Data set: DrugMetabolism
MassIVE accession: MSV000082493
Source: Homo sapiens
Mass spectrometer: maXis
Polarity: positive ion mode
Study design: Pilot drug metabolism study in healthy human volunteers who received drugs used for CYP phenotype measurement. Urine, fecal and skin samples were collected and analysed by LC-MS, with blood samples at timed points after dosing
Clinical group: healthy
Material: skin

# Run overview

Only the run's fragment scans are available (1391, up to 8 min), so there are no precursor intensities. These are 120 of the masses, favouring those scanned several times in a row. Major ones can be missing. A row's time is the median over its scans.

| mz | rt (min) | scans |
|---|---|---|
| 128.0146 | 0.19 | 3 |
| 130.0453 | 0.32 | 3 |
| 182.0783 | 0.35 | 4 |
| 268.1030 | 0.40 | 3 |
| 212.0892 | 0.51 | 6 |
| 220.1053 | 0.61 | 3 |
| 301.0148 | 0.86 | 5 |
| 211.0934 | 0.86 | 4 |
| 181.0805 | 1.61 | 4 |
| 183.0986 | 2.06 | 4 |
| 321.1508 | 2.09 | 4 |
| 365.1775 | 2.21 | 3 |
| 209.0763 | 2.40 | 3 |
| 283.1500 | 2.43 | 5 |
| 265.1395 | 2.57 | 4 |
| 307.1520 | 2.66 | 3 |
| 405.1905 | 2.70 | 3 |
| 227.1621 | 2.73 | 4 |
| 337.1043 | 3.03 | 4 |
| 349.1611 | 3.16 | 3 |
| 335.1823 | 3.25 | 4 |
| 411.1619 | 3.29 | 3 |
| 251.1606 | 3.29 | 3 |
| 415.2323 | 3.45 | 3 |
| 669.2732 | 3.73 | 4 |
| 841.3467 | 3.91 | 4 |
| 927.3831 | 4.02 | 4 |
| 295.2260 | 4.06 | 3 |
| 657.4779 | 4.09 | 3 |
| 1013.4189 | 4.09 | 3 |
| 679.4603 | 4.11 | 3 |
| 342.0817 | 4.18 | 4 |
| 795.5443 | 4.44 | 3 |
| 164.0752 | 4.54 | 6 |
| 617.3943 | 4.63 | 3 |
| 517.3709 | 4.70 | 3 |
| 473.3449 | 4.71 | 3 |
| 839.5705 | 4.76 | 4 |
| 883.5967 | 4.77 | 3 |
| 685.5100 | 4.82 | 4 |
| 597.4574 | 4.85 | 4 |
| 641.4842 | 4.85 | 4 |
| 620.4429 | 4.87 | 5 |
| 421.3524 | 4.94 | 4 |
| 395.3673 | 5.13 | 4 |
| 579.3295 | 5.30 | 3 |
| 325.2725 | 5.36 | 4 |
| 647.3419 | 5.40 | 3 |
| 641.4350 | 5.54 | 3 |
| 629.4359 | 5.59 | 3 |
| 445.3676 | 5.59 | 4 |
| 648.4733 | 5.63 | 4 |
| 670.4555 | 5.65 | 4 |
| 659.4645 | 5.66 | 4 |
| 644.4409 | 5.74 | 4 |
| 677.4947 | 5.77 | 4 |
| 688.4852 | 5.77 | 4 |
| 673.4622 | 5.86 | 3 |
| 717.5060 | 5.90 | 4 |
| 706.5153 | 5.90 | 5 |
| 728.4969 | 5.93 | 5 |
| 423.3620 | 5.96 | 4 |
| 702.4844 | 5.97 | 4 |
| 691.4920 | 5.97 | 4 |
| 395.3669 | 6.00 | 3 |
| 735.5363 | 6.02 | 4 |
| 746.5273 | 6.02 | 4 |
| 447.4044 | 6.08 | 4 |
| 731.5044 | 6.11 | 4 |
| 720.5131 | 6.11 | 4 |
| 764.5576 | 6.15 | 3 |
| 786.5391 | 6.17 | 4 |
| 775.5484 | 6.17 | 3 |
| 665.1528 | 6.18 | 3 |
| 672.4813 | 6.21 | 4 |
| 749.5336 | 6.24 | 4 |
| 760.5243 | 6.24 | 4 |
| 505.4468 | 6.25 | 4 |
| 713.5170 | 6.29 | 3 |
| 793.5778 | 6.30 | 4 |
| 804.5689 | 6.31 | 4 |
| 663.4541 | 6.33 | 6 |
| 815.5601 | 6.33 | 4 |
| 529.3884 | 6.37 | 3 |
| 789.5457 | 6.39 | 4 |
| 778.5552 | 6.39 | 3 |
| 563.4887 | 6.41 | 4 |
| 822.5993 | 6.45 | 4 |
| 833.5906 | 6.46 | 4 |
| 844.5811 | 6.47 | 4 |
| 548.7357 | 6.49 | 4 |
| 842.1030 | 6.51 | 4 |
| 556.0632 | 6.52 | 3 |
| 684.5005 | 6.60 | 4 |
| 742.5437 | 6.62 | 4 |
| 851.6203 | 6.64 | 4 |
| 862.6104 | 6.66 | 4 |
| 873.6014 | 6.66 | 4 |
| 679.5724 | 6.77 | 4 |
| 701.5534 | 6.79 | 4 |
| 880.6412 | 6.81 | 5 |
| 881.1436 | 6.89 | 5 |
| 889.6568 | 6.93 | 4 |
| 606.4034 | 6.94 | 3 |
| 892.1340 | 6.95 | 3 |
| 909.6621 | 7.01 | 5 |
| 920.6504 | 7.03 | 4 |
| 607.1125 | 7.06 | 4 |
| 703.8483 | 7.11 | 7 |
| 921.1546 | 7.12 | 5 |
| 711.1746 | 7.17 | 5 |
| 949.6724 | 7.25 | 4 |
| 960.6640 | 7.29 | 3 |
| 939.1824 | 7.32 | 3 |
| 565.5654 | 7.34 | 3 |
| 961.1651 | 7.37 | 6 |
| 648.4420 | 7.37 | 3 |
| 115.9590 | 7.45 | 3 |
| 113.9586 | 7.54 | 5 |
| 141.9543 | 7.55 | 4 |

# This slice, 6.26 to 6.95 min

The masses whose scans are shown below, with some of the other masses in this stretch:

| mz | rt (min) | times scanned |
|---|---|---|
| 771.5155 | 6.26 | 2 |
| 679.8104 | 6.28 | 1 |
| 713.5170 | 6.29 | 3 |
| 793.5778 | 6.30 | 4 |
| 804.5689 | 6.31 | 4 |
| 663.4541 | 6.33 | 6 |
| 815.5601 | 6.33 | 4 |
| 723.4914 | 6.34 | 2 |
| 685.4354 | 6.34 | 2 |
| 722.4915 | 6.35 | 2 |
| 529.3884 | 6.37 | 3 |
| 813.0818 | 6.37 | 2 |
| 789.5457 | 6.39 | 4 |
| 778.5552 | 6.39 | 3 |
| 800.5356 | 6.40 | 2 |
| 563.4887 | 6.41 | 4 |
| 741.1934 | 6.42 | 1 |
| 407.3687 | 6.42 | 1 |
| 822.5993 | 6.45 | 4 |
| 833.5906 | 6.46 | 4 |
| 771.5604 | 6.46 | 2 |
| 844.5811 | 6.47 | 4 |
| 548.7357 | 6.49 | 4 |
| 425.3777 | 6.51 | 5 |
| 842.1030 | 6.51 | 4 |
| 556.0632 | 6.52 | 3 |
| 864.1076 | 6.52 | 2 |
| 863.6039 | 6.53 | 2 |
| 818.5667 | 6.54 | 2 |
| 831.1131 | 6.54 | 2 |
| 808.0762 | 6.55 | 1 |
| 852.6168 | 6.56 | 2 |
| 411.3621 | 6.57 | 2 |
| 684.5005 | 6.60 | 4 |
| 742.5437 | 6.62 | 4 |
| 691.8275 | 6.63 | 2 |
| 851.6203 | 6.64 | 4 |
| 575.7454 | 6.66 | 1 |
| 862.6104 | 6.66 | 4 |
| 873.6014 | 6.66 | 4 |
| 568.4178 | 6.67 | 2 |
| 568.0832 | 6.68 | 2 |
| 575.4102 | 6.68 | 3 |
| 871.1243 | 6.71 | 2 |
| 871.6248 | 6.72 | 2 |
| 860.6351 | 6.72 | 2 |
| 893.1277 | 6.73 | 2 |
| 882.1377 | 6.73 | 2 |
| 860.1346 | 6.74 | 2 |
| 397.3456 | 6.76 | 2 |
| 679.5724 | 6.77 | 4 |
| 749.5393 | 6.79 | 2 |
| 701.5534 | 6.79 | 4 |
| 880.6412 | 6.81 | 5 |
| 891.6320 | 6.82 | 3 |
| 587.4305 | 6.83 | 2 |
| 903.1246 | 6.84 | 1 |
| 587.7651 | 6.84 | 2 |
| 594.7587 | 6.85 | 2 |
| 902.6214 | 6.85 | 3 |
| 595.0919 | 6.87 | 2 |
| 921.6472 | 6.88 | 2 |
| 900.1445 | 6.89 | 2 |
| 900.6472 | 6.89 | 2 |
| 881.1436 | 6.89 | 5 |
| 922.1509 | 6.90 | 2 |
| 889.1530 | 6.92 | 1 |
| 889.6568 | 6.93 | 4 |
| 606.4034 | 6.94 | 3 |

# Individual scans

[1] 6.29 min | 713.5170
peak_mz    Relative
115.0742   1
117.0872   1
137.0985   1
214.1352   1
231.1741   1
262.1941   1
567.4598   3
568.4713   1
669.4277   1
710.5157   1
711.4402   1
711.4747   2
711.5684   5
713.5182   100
Mass differences fit C6H10O4 to 567.4598.

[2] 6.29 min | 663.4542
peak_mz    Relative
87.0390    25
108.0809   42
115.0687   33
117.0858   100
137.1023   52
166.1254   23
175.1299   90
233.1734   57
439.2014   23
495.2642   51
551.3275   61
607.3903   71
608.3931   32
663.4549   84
Composition C42H64O4P+; not identified further. A better scan would help confirm this. Some main peaks are unassigned, so the spectrum may be mixed.

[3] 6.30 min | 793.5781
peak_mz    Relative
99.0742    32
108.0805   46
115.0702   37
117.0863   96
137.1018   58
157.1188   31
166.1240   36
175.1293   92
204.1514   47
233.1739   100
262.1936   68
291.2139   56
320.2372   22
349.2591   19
Tentative composition C44H83NaO8P+. Another ion of the same compound would help confirm this. Some main peaks are unassigned, so the spectrum may be mixed.

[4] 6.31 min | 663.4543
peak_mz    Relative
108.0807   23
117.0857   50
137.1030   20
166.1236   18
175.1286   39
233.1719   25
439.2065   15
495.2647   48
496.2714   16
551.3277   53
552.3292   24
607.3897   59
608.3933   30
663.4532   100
[M+H]+ of C42H63O4P; best candidate, uncertain: Tris(2,4-di-tert-butylphenyl)phosphate, CC(C)(C)c1ccc(OP(=O)(Oc2ccc(C(C)(C)C)cc2C(C)(C)C)Oc2ccc(C(C)(C)C)cc2C(C)(C)C)c(C(C)(C)C)c1.
Ranked candidates for C42H63O4P [M+H]+:
- 0.52 Tris(2,4-di-tert-butylphenyl)phosphate, CC(C)(C)c1ccc(OP(=O)(Oc2ccc(C(C)(C)C)cc2C(C)(C)C)Oc2ccc(C(C)(C)C)cc2C(C)(C)C)c(C(C)(C)C)c1
- 0.06 tris(2,6-ditert-butylphenyl) phosphate, CC(C)(C)c1cccc(C(C)(C)C)c1OP(=O)(Oc1c(C(C)(C)C)cccc1C(C)(C)C)Oc1c(C(C)(C)C)cccc1C(C)(C)C
- 0.42 not listed
Fragment ions:
- 663.4532 precursor
- 607.3897 C38H56O4P+ loss of C4H8
- 551.3277 C34H48O4P+
- 495.2647 C30H40O4P+

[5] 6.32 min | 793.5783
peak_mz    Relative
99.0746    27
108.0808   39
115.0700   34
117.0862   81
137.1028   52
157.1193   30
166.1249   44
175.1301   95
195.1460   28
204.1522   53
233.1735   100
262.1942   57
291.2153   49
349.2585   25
Tentative composition C44H83NaO8P+. Another ion of the same compound would help confirm this. Some main peaks are unassigned, so the spectrum may be mixed.

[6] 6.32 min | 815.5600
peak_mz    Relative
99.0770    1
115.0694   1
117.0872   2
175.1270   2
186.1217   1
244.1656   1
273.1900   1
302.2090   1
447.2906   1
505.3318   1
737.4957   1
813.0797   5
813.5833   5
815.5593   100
Tentative composition C46H81NaO8P+. Another ion of the same compound would help confirm this.

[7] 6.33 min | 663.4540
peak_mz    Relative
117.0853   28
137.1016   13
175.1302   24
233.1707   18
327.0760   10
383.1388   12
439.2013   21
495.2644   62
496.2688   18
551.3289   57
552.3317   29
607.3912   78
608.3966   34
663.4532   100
Tentative: Tris(2,4-di-tert-butylphenyl)phosphate (C42H63O4P, [M+H]+), C(C)(C)(C)c1ccc(OP(=O)(Oc2ccc(C(C)(C)C)cc2C(C)(C)C)Oc2ccc(C(C)(C)C)cc2C(C)(C)C)c(C(C)(C)C)c1, or a close isomer.
Fragment ions:
- 663.4532 precursor
- 607.3912 C38H56O4P+ loss of C4H8
- 551.3289 C34H48O4P+
- 495.2644 C30H40O4P+
- 439.2013 C26H32O4P+
- 383.1388 C22H24O4P+

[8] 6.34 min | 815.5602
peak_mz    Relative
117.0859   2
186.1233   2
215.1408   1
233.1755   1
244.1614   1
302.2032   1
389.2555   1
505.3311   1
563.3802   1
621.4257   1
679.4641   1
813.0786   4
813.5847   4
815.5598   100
Tentative composition C46H81NaO8P+. Another ion of the same compound would help confirm this.

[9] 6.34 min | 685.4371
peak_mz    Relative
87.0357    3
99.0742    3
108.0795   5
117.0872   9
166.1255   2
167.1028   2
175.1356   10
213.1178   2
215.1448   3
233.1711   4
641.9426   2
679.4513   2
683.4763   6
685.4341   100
Appears at about the same time as scan 4, and together they fit one molecule, C42H63O4P, as [M+H]+ there and [M+Na]+ here. So this ion is probably C42H63NaO4P+.

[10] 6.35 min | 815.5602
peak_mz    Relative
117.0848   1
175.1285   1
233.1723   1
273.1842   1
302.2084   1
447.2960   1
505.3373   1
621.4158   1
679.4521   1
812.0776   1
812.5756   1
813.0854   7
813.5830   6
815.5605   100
Tentative composition C46H81NaO8P+. Another ion of the same compound would help confirm this.

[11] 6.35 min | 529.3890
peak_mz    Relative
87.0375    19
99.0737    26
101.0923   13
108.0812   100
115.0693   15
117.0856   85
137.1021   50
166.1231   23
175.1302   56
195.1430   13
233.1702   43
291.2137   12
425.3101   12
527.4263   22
Tentative composition C33H53O5+. Another ion of the same compound would help confirm this. Some main peaks are unassigned, so the spectrum may be mixed.

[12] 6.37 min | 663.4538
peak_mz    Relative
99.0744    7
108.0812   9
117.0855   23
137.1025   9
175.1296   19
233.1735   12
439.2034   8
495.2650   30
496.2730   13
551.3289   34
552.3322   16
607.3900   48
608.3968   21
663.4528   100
C42H63O4P, [M+H]+: Tris(2,4-di-tert-butylphenyl)phosphate or an isomer (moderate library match). c1cc(C(C)(C)C)cc(C(C)(C)C)c1OP(=O)(Oc1ccc(C(C)(C)C)cc1C(C)(C)C)Oc1ccc(C(C)(C)C)cc1C(C)(C)C.
Fragment ions:
- 663.4528 precursor
- 607.3900 C38H56O4P+ loss of C4H8
- 551.3289 C34H48O4P+
- 495.2650 C30H40O4P+
- 439.2034 C26H32O4P+

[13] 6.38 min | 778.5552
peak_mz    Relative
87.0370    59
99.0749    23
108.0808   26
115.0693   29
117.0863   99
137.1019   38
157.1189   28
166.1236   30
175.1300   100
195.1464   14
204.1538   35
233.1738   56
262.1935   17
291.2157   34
Small ions: 166.1236 C10H16NO+, 108.0808 C7H10N+.

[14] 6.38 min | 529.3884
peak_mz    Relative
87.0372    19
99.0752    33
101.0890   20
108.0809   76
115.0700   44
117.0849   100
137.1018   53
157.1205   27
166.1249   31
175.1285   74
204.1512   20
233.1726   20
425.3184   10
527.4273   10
Tentative composition C33H53O5+. Another ion of the same compound would help confirm this. Some main peaks are unassigned, so the spectrum may be mixed.

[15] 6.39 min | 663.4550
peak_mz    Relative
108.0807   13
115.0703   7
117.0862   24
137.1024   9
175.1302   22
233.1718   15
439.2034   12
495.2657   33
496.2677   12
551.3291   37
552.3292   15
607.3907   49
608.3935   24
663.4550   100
Formula C42H63O4P, ion [M+H]+. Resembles Tris(2,4-di-tert-butylphenyl)phosphate (CC(C)(C)c1ccc(OP(=O)(Oc2ccc(C(C)(C)C)cc2C(C)(C)C)Oc2ccc(C(C)(C)C)cc2C(C)(C)C)c(C(C)(C)C)c1) but not peak for peak; possibly an isomer.
Fragment ions:
- 663.4550 precursor
- 607.3907 C38H56O4P+ loss of C4H8
- 551.3291 C34H48O4P+
- 495.2657 C30H40O4P+
- 439.2034 C26H32O4P+

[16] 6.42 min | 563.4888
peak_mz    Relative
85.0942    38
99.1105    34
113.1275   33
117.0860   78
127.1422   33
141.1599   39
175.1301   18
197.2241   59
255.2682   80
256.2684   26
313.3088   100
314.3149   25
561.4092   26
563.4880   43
C32H67O7+; most likely C32H66O7 as [M+H]+. No structure assigned. Some main peaks are unassigned, so the spectrum may be mixed.

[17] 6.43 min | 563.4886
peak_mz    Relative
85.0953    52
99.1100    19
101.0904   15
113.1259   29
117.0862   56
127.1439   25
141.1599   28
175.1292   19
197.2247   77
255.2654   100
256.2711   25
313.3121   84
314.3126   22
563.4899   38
C32H67O7+; most likely C32H66O7 as [M+H]+. No structure assigned.

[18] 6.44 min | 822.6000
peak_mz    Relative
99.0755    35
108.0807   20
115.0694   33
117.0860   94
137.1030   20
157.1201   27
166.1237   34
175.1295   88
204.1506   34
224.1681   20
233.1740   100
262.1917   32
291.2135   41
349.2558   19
Small ions: 166.1237 C10H16NO+, 108.0807 C7H10N+.

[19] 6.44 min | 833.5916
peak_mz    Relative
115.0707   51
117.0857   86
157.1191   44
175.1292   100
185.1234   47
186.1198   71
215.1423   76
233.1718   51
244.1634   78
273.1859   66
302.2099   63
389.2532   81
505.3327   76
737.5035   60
Tentative composition C48H83NO8P+. The selected precursor is its M+1 isotope peak.

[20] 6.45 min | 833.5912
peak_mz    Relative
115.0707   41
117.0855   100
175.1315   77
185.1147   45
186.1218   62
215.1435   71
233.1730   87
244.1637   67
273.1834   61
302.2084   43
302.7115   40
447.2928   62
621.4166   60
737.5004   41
Tentative composition C48H83NO8P+. The selected precursor is its M+1 isotope peak.

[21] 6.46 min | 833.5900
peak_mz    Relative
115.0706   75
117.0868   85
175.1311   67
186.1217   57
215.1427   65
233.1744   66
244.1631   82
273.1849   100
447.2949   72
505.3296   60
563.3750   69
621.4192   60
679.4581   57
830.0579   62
Tentative composition C48H83NO8P+. The selected precursor is its M+1 isotope peak.

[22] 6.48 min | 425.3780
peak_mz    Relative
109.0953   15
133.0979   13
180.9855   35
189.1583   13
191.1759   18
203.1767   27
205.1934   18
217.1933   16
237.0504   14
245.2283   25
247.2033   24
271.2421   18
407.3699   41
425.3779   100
Composition C30H49O+; not identified further.

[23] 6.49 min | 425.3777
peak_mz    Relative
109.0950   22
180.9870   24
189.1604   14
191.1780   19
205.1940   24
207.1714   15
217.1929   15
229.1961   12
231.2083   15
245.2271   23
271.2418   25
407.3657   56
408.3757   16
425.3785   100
Composition C30H49O+; not identified further.
Fragment ions:
- 425.3785 precursor
- 407.3657 C30H47+ loss of H2O
- 271.2418 C20H31+
- 245.2271 C18H29+
- 231.2083 C17H27+
- 229.1961 C17H25+
- 217.1929 C16H25+
- 207.1714 C14H23O+
- 205.1940 C15H25+
- 191.1780 C14H23+

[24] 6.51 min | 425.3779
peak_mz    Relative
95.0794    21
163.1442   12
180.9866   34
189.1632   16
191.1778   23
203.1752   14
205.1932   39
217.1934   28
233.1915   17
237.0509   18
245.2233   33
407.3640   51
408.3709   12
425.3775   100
Composition C30H49O+; not identified further.
Fragment ions:
- 425.3775 precursor
- 407.3640 C30H47+ loss of H2O
- 245.2233 C18H29+
- 233.1915 C16H25O+
- 217.1934 C16H25+
- 205.1932 C15H25+
- 191.1778 C14H23+
- 189.1632 C14H21+

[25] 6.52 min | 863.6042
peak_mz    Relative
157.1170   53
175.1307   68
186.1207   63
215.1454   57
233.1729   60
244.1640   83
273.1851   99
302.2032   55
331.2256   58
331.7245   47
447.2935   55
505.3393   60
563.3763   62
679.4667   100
Unassigned.

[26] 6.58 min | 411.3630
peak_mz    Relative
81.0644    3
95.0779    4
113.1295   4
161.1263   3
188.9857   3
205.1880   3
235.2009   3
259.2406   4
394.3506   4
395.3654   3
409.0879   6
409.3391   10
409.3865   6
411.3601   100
Tentative composition C29H47O+. A better scan would help confirm this.

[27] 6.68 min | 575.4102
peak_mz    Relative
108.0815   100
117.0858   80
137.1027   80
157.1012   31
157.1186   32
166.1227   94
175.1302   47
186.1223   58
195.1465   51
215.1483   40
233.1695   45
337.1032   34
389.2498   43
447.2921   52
Small ions: 157.1012 C12H13+, 108.0815 C7H10N+.

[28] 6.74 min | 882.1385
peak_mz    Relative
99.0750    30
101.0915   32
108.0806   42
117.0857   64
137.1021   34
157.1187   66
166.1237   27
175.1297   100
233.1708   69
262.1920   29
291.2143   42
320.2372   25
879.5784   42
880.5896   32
Small ions: 166.1237 C10H16NO+, 108.0806 C7H10N+.

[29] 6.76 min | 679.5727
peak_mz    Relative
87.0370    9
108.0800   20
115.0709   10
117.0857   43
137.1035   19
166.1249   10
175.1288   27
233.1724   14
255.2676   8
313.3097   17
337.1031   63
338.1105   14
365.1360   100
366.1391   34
Tentative composition C38H79O9+.

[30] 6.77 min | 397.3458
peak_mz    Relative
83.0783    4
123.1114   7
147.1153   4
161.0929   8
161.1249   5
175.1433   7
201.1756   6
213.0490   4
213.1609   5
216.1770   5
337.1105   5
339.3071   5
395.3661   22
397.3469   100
Tentative composition C28H45O+. A better scan would help confirm this.

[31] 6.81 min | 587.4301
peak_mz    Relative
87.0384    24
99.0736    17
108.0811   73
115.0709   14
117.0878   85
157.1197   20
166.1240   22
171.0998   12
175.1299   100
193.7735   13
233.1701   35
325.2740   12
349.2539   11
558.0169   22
Small ions: 108.0811 C7H10N+.

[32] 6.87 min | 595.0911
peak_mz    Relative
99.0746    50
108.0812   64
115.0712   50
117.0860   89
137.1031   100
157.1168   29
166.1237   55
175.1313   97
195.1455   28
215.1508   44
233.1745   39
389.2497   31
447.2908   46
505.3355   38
Small ions: 166.1237 C10H16NO+, 108.0812 C7H10N+.

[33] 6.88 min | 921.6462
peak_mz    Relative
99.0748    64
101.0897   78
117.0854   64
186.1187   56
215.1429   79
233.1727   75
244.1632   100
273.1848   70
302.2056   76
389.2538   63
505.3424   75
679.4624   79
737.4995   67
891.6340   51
Mass differences fit CH2O to 891.6340.

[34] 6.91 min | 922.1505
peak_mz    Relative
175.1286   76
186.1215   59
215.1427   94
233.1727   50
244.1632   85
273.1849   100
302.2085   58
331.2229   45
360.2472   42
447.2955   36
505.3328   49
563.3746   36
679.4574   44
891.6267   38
Unassigned.

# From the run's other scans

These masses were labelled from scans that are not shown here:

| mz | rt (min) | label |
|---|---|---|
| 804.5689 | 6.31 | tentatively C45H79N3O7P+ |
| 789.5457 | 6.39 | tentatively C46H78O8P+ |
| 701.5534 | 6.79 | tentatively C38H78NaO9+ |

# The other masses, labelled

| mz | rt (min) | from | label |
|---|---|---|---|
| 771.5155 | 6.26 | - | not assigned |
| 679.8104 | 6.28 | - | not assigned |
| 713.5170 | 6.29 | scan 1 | not assigned |
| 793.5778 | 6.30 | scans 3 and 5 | tentatively C44H83NaO8P+ (the spectrum may be mixed) |
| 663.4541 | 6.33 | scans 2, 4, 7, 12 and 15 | tentatively Tris(2,4-di-tert-butylphenyl)phosphate, C42H63O4P [M+H]+, usually a lab contaminant |
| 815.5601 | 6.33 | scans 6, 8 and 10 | tentatively C46H81NaO8P+ |
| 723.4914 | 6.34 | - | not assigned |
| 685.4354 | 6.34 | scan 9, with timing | probably [M+Na]+ of the molecule that gives 663.4541 (tentatively Tris(2,4-di-tert-butylphenyl)phosphate), usually a lab contaminant |
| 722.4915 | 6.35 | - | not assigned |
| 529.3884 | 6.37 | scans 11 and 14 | tentatively C33H53O5+ (the spectrum may be mixed) |
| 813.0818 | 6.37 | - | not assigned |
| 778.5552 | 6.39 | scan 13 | not assigned |
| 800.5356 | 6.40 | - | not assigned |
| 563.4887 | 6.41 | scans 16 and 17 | probably C32H66O7 [M+H]+ (the spectrum may be mixed) |
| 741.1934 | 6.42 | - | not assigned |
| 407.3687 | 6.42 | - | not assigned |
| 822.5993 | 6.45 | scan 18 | not assigned |
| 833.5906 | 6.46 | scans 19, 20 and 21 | perhaps an isotope peak of C48H83NO8P+ |
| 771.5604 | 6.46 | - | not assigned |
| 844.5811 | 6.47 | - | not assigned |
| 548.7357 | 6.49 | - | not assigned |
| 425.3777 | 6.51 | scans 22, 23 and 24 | probably C30H49O+ |
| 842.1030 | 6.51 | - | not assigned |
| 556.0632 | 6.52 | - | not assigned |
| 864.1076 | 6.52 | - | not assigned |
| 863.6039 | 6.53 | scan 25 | not assigned |
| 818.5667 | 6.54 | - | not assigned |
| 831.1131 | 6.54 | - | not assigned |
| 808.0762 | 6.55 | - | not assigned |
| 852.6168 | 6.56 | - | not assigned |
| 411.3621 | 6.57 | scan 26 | tentatively C29H47O+ |
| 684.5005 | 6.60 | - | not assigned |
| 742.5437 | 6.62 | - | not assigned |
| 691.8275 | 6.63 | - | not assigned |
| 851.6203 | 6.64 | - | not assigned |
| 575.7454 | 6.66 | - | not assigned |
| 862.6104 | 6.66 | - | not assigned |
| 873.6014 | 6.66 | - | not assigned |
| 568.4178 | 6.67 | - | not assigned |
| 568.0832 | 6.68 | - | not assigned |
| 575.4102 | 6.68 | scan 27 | not assigned |
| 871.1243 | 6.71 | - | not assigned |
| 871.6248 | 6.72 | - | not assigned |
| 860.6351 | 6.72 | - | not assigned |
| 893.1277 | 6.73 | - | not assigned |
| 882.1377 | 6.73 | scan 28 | not assigned |
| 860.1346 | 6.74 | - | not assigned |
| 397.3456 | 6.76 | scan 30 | tentatively C28H45O+ |
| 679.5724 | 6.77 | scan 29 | tentatively C38H79O9+ |
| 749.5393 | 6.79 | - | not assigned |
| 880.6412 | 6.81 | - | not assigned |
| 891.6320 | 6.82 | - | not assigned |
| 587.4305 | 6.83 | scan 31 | not assigned |
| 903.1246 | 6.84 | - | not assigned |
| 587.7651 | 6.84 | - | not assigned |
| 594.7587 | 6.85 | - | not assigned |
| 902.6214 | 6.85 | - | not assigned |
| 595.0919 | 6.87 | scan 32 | not assigned |
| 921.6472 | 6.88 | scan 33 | not assigned |
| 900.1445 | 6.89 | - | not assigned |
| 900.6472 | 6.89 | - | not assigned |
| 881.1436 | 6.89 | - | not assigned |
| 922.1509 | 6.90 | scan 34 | not assigned |
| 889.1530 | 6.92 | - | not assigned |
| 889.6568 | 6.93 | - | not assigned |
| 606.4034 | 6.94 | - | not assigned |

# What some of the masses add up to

- At 6.33 min, 2 masses probably come from one molecule, tentatively Tris(2,4-di-tert-butylphenyl)phosphate (C42H63O4P), usually a lab contaminant: 663.4541 [M+H]+ and 685.4354 [M+Na]+.